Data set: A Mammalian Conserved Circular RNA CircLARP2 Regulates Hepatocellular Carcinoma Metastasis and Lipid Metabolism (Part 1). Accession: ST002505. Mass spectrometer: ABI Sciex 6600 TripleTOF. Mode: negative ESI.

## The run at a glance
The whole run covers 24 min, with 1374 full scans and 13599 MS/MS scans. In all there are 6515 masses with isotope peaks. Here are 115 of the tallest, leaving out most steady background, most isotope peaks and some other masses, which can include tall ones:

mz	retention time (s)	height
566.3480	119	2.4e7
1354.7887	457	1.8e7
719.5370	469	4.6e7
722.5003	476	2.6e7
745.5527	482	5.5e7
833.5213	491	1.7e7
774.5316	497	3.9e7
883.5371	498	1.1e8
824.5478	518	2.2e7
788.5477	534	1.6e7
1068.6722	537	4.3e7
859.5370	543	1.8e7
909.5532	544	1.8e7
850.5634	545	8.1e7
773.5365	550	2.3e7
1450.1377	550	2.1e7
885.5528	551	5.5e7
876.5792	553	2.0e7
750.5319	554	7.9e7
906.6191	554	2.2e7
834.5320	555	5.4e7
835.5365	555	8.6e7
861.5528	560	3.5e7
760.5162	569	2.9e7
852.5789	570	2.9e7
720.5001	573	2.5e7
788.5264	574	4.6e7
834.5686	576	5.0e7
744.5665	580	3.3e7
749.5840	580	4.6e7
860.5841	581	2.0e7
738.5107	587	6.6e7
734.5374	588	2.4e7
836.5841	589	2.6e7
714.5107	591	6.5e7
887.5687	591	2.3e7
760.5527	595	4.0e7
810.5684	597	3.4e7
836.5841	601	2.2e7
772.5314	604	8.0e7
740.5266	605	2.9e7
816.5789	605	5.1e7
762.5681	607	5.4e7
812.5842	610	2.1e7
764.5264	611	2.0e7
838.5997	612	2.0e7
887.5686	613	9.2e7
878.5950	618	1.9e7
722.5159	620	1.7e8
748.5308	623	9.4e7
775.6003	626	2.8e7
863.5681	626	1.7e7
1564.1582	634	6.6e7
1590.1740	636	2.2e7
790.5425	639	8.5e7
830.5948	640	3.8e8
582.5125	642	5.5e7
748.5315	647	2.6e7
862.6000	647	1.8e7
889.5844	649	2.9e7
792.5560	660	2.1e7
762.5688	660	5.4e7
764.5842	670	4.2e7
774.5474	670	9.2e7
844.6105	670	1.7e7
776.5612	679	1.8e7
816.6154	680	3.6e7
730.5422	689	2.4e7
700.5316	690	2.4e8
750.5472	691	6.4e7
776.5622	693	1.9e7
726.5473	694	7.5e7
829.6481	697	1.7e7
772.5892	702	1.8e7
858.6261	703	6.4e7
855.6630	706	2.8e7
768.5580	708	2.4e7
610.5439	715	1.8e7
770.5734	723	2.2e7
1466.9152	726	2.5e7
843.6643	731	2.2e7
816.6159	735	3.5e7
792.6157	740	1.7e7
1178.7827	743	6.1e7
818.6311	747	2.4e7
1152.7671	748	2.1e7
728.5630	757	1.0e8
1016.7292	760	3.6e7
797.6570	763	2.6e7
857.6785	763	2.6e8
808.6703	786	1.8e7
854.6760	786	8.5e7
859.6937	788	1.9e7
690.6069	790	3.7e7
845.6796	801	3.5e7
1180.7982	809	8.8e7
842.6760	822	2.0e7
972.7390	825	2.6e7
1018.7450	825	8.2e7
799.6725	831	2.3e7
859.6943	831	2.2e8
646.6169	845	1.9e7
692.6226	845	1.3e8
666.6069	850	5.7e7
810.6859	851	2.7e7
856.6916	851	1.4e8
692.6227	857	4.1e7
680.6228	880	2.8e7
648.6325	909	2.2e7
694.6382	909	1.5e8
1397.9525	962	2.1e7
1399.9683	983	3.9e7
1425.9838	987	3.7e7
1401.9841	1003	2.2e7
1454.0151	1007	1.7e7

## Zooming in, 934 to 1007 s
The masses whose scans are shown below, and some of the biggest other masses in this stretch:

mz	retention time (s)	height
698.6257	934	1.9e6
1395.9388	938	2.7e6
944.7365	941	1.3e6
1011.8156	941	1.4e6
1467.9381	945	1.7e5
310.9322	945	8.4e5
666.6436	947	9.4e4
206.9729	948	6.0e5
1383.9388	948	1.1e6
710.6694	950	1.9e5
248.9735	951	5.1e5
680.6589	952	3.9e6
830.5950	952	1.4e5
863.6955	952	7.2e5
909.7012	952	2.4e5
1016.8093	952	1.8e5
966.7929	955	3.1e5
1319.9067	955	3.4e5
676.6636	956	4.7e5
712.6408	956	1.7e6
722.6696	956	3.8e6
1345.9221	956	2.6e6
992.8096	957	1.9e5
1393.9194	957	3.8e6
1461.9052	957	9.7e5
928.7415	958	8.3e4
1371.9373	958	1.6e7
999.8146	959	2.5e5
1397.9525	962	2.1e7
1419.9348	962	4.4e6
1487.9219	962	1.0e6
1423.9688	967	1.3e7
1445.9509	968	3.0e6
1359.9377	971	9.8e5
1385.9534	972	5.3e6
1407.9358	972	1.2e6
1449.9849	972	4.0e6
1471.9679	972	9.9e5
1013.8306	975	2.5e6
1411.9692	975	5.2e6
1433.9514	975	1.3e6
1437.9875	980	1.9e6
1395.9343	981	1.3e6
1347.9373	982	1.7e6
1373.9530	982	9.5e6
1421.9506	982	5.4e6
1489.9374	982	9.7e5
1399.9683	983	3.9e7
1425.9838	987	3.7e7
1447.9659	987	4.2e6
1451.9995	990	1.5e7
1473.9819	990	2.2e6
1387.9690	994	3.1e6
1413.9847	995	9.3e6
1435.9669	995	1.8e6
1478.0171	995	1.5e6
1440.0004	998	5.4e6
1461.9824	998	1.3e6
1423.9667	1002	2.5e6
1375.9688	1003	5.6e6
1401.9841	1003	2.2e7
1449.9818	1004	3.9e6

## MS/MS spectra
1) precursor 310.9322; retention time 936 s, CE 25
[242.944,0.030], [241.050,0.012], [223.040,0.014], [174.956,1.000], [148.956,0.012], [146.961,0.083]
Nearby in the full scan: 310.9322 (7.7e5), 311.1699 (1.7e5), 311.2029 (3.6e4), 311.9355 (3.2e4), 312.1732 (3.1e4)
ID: Likely inorganic or metal-containing ion.

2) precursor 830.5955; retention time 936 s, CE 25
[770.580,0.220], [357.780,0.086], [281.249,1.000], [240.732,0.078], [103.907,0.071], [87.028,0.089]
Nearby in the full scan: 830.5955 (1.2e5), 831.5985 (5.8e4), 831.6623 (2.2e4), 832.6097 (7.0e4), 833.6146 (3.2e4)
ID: Probably PC 36:2, C44H84NO8P, as [M+HCOO]-.
Peak formulas, by exact mass:
  281.249: C18H33O2-

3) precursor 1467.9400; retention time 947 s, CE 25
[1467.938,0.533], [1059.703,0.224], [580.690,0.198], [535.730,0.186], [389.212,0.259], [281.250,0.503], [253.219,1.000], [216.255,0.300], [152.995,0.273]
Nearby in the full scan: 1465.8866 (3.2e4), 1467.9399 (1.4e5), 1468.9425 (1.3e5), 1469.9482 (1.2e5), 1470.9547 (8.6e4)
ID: Tentative composition C83H137O17P2-. A better scan would help confirm this.
Peak formulas, by exact mass:
  253.219: C16H29O2-
  281.250: C18H33O2-
  389.212: C19H34O6P-
  1467.938: precursor

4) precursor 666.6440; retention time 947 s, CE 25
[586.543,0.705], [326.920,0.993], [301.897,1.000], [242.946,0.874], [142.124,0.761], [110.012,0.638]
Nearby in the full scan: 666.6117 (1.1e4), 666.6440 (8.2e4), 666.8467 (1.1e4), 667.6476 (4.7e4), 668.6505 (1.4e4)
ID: Likely inorganic or metal-containing ion.

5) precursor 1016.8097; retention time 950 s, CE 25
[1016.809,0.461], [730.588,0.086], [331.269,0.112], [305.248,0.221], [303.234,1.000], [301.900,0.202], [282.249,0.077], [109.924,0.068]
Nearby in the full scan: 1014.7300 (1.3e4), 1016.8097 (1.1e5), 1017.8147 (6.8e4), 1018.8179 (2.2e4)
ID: Likely formula C61H112NO8P ([M-H]-, ion C61H111NO8P-). Likely class: Glycerophospholipids.
Peak formulas, by exact mass:
  303.234: C20H31O2-
  1016.809: precursor
Ranked candidates for C61H112NO8P [M-H]-:
  CCCCCC=CCC=CCC=CCC=CCCCC(=O)OC(COC=CCCCCCCCCCCCCCCCC)COP(=O)(O)OCCNC(=O)CCCCCCCCCCCCCCCCC, p=9%
  CCCCCC=CCC=CCC=CCC=CCCCC(=O)OC(COC=CCCCCCCCCCCCCCCCCCCCC)COP(=O)(O)OCCNC(=O)CCCCCCCCCCCCC, p=5%
  CCC=CCC=CCC=CCC=CCCCCCCC(=O)OC(COC=CCCCCCCCCCCCCCCCCCCCCCC)COP(=O)(O)OCCNC(=O)CCCCCCCCCCC, p=4%
  CCCCCC=CCC=CCC=CCC=CCCCC(=O)OC(COC=CCCCCCCCCCCCCCCCCCC)COP(=O)(O)OCCNC(=O)CCCCCCCCCCCCCCC, p=4%
  other, p=78%

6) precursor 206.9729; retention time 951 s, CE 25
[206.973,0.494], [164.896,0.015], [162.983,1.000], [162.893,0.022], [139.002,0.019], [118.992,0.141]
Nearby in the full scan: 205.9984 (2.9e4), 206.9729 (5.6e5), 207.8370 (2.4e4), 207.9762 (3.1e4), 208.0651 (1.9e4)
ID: Likely inorganic or metal-containing ion.

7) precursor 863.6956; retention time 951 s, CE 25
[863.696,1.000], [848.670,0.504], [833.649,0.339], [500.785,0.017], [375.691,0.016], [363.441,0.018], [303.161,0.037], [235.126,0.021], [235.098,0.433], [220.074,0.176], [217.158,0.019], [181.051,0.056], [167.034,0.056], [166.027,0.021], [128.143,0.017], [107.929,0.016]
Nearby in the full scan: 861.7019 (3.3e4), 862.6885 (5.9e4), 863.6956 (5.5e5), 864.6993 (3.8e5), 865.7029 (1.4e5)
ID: [M-H]- of C59H92O4; best candidate, uncertain: Ubiquinol, COc1c(O)c(C)c(CC=C(C)CCC=C(C)CCC=C(C)CCC=C(C)CCC=C(C)CCC=C(C)CCC=C(C)CCC=C(C)CCC=C(C)CCC=C(C)C)c(O)c1OC. Likely class: Prenol lipids.
Peak formulas, by exact mass:
  181.051: C9H9O4-
  220.074: C12H12O4-•
  235.098: C13H15O4-
  303.161: C18H23O4-
  833.649: C57H85O4- loss of C2H6
  848.670: C58H88O4-•
  863.696: precursor
Ranked candidates for C59H92O4 [M-H]-:
  Ubiquinol, COc1c(O)c(C)c(CC=C(C)CCC=C(C)CCC=C(C)CCC=C(C)CCC=C(C)CCC=C(C)CCC=C(C)CCC=C(C)CCC=C(C)CCC=C(C)C)c(O)c1OC, p=58%
  COc1c(O)c(C)c2c(c1OC)OC(C)(CCC=C(C)CCC=C(C)CCC=C(C)CCC=C(C)CCC=C(C)CCC=C(C)CCC=C(C)CCC=C(C)CCC=C(C)C)CC2, p=12%
  other, p=30%

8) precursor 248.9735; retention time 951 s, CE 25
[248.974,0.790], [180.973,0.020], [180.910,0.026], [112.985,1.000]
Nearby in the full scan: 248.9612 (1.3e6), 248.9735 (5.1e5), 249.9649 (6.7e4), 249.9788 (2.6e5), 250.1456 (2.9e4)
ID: Likely inorganic or metal-containing ion. A better scan would help confirm this. The spectrum may be mixed.

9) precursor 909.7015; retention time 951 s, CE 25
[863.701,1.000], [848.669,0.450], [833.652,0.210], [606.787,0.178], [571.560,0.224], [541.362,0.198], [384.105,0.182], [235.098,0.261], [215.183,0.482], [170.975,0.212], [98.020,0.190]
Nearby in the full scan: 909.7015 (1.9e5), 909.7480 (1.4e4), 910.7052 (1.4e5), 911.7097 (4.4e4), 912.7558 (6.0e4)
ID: Appears at about the same time as scan 7, and together they fit one molecule, C59H92O4, as [M-H]- there and [M+HCOO]- here. The ion is then C60H93O6-.

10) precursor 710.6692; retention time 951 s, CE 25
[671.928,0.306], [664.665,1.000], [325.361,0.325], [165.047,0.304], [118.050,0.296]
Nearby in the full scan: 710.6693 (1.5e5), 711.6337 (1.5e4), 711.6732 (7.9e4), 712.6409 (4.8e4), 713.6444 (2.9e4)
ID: Composition C44H88NO5-; not identified further.

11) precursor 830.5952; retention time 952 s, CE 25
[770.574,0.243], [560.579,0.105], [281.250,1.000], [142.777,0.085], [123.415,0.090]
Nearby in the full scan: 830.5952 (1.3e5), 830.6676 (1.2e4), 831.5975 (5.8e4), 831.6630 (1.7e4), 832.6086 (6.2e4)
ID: Probably PC 36:2, C44H84NO8P, as [M+HCOO]-.
Peak formulas, by exact mass:
  281.250: C18H33O2-
  560.579: C38H74NO-
  770.574: C43H81NO8P- loss of C2H4O2

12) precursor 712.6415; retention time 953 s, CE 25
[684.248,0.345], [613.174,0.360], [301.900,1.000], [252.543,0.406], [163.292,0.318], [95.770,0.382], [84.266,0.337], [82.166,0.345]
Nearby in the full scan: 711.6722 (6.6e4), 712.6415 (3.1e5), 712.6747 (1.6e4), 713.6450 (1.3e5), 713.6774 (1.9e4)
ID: Tentative composition C44H87ClNO3-. This ion alone may not settle the call. Much of the strong signal is not assigned to this ion.

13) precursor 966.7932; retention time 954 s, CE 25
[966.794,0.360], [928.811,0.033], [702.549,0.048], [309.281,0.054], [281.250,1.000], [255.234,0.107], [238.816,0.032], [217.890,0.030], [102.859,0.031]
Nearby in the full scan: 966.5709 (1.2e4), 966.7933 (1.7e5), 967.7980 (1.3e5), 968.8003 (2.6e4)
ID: Likely formula C57H110NO8P ([M-H]-, ion C57H109NO8P-).
Peak formulas, by exact mass:
  255.234: C16H31O2-
  281.250: C18H33O2-
  309.281: C20H37O2-
  966.794: precursor
Ranked candidates for C57H110NO8P [M-H]-:
  CCCCCCC=CCCCCCCCCCC(=O)OC(COC=CCCCCCCCCCCCCCCCC)COP(=O)(O)OCCNC(=O)CCCCCCCCCCCCCCC, p=27%
  other, p=73%

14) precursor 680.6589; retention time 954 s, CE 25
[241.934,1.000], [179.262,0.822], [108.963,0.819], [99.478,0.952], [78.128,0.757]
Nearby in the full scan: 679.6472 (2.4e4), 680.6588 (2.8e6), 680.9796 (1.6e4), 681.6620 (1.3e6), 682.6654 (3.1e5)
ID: Tentative composition C43H86NO4-. A better scan would help confirm this. Much of the strong signal is not assigned to this ion.

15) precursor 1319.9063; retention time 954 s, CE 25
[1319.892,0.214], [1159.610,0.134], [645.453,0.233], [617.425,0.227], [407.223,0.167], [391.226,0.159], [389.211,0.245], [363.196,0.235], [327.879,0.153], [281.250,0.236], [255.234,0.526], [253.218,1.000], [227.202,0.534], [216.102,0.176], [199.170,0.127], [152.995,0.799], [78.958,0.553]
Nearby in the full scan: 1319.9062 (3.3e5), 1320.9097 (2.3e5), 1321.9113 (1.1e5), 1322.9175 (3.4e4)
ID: Probably CL 62:2, C71H134O17P2, as [M-H]-.
Peak formulas, by exact mass:
  199.170: C12H23O2-
  227.202: C14H27O2-
  253.218: C16H29O2-
  255.234: C16H31O2-
  281.250: C18H33O2-
  363.196: C17H32O6P-
  389.211: C19H34O6P-
  391.226: C19H36O6P-
  407.223: C26H31O4-
  1319.892: precursor

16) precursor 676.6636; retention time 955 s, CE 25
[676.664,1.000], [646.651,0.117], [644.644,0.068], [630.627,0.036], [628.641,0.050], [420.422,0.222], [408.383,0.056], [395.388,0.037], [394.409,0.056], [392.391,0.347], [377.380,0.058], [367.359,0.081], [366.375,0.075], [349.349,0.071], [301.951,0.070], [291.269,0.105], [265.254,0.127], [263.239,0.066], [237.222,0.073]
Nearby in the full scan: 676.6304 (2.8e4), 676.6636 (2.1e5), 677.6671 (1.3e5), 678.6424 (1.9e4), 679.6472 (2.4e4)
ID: Appears at about the same time as scan 12, and the two masses fit one molecule, C44H87NO3, as [M+Cl]- there and [M-H]- here. A weak lead: Cer 44:1;O2, C44H87NO3, [M-H]-.
Peak formulas, by exact mass:
  263.239: C18H31O-
  265.254: C18H33O-
  291.269: C20H35O-
  349.349: C24H45O-
  366.375: C24H48NO-
  367.359: C24H47O2-
  377.380: C26H49O-
  392.391: C26H50NO-
  420.422: C28H54NO-
  628.641: C43H82NO- loss of CH4O2
  646.651: C43H84NO2- loss of CH2O
  676.664: precursor

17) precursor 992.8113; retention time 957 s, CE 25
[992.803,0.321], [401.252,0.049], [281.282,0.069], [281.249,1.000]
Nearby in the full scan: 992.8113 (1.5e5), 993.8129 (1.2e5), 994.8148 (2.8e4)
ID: Tentative composition C59H111NO8P-. A better scan would help confirm this.
Peak formulas, by exact mass:
  281.249: C18H33O2-
  992.803: precursor

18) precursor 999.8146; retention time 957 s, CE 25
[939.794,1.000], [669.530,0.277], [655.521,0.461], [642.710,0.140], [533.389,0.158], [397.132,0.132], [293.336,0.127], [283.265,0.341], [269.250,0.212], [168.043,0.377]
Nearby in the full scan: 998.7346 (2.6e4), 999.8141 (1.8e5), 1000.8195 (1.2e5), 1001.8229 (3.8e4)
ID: Likely formula C56H111N2O7P ([M+HCOO]-, ion C57H112N2O9P-).
Peak formulas, by exact mass:
  168.043: C8H8O4-•
  269.250: C17H33O2-
  283.265: C18H35O2-
  655.521: C37H72N2O5P-
  939.794: C55H108N2O7P- loss of C2H4O2
Ranked candidates for C56H112N2O7P [M+HCOO]-:
  CCCCCCCCCCCCCC=CC(OC(=O)CCCCCCCCCCCCCCCC)C(COP(=O)(O)OCC[N+](C)(C)C)NC(=O)CCCCCCCCCCCCCCC, p=7%
  CCCCCCCCCCCCC=CC(OC(=O)CCCCCCCCCCCCCCCCC)C(COP(=O)(O)OCC[N+](C)(C)C)NC(=O)CCCCCCCCCCCCCCC, p=6%
  CCCCCCCCCCCCC=CC(OC(=O)CCCCCCCCCCCCCCCC)C(COP(=O)(O)OCC[N+](C)(C)C)NC(=O)CCCCCCCCCCCCCCCC, p=4%
  other, p=83%

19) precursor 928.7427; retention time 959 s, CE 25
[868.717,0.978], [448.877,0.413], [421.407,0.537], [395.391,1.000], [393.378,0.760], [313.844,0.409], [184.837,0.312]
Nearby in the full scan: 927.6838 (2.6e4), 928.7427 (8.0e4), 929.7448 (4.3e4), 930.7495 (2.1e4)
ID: A weak lead: PC O-44:2, C52H102NO7P, [M+HCOO]-.
Peak formulas, by exact mass:
  395.391: C26H51O2-
  421.407: C28H53O2-
  868.717: C51H99NO7P- loss of C2H4O2

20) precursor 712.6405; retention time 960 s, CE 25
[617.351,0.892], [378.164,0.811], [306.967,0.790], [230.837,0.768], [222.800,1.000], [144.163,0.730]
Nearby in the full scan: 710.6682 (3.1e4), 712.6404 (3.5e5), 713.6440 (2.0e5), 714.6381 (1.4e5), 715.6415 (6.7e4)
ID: Comes out with scan 16, and together they fit one molecule, C44H87NO3, as [M-H]- there and [M+Cl]- here. That would make the ion C44H87ClNO3-.

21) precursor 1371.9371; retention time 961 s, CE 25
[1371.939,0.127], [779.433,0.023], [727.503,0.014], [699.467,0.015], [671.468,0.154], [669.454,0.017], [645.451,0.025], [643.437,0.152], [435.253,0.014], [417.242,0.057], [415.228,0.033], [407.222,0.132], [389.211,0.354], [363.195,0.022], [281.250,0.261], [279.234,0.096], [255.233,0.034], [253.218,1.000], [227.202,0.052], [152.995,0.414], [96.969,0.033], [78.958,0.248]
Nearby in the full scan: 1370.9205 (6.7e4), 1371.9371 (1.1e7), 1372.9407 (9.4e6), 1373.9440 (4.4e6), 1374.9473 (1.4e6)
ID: Tentative composition C75H137O17P2-.
Peak formulas, by exact mass:
  152.995: C3H6O5P-
  227.202: C14H27O2-
  253.218: C16H29O2-
  279.234: C18H31O2-
  281.250: C18H33O2-
  389.211: C19H34O6P-
  407.222: C19H36O7P-
  417.242: C21H38O6P-
  1371.939: precursor

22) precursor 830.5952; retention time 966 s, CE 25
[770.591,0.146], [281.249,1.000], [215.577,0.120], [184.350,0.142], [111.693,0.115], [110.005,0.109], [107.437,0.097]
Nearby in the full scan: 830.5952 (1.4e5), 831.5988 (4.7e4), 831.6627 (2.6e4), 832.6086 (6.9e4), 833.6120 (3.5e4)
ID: Probably PC 36:2, C44H84NO8P, as [M+HCOO]-.
Peak formulas, by exact mass:
  281.249: C18H33O2-

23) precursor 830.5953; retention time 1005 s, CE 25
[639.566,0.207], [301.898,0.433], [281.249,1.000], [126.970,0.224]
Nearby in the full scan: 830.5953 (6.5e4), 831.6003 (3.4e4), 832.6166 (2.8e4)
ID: Probably PC 36:2, C44H84NO8P, as [M+HCOO]-.
Peak formulas, by exact mass:
  281.249: C18H33O2-

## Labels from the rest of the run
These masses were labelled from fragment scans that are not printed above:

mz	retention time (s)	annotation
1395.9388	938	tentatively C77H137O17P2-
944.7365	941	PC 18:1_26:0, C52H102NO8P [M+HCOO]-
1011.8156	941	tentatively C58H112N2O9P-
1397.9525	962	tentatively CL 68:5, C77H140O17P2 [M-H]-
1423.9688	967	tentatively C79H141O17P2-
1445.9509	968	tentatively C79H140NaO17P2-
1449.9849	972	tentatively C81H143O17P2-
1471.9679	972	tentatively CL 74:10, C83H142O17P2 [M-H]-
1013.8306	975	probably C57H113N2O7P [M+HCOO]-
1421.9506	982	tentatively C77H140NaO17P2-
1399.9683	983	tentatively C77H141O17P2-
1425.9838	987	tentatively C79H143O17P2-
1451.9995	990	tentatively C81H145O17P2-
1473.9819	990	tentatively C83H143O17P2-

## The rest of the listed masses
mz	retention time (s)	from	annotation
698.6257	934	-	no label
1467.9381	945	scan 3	tentatively C83H137O17P2-
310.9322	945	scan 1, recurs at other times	probably an inorganic or metal-containing ion (perhaps background, or a peak's tail)
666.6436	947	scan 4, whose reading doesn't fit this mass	no label
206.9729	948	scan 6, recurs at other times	probably an inorganic or metal-containing ion (perhaps background, or a peak's tail)
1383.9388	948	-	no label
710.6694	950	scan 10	probably C44H88NO5-
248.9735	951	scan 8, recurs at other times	probably an inorganic or metal-containing ion (perhaps background, or a peak's tail)
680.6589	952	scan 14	tentatively C43H86NO4- (the spectrum may be mixed)
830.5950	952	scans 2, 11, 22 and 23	likely PC 36:2, C44H84NO8P [M+HCOO]-
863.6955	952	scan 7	tentatively Ubiquinol, C59H92O4 [M-H]-
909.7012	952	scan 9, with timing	probably [M+HCOO]- of the molecule that gives 863.6955 (tentatively Ubiquinol)
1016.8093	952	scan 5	probably C61H112NO8P [M-H]-
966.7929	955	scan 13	probably C57H110NO8P [M-H]-
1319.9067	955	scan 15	likely CL 62:2, C71H134O17P2 [M-H]-
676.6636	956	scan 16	tentatively Cer 44:1;O2, C44H87NO3 [M-H]-
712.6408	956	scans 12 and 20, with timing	probably [M+Cl]- of the molecule that gives 676.6636 (tentatively Cer 44:1;O2)
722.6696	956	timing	probably [M+HCOO]- of the molecule that gives 676.6636 (tentatively Cer 44:1;O2)
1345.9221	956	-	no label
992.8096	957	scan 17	tentatively C59H111NO8P-
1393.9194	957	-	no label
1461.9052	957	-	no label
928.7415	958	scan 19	tentatively PC O-44:2, C52H102NO7P [M+HCOO]-
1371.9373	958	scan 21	tentatively C75H137O17P2-
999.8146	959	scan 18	probably C56H111N2O7P [M+HCOO]-
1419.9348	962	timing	probably [M+Na-2H]- of the molecule that gives 1397.9525 (tentatively CL 68:5)
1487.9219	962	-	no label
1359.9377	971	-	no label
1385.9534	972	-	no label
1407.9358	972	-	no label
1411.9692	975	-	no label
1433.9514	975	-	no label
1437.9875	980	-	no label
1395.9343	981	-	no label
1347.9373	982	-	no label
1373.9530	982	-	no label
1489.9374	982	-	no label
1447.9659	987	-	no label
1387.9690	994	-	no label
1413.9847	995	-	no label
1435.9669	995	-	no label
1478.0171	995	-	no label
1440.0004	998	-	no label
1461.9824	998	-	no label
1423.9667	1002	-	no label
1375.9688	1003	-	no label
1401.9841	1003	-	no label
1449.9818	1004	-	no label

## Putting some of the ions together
- At 952 s, 2 masses probably come from one molecule, tentatively Ubiquinol (C59H92O4): 863.6955 [M-H]- and 909.7012 [M+HCOO]-.
- At 956 s, 3 masses probably come from one molecule, tentatively Cer 44:1;O2 (C44H87NO3): 676.6636 [M-H]-, 722.6696 [M+HCOO]- and 712.6408 [M+Cl]-.
- At 962 s, 2 masses probably come from one molecule, tentatively CL 68:5 (C77H140O17P2): 1397.9525 [M-H]- and 1419.9348 [M+Na-2H]-.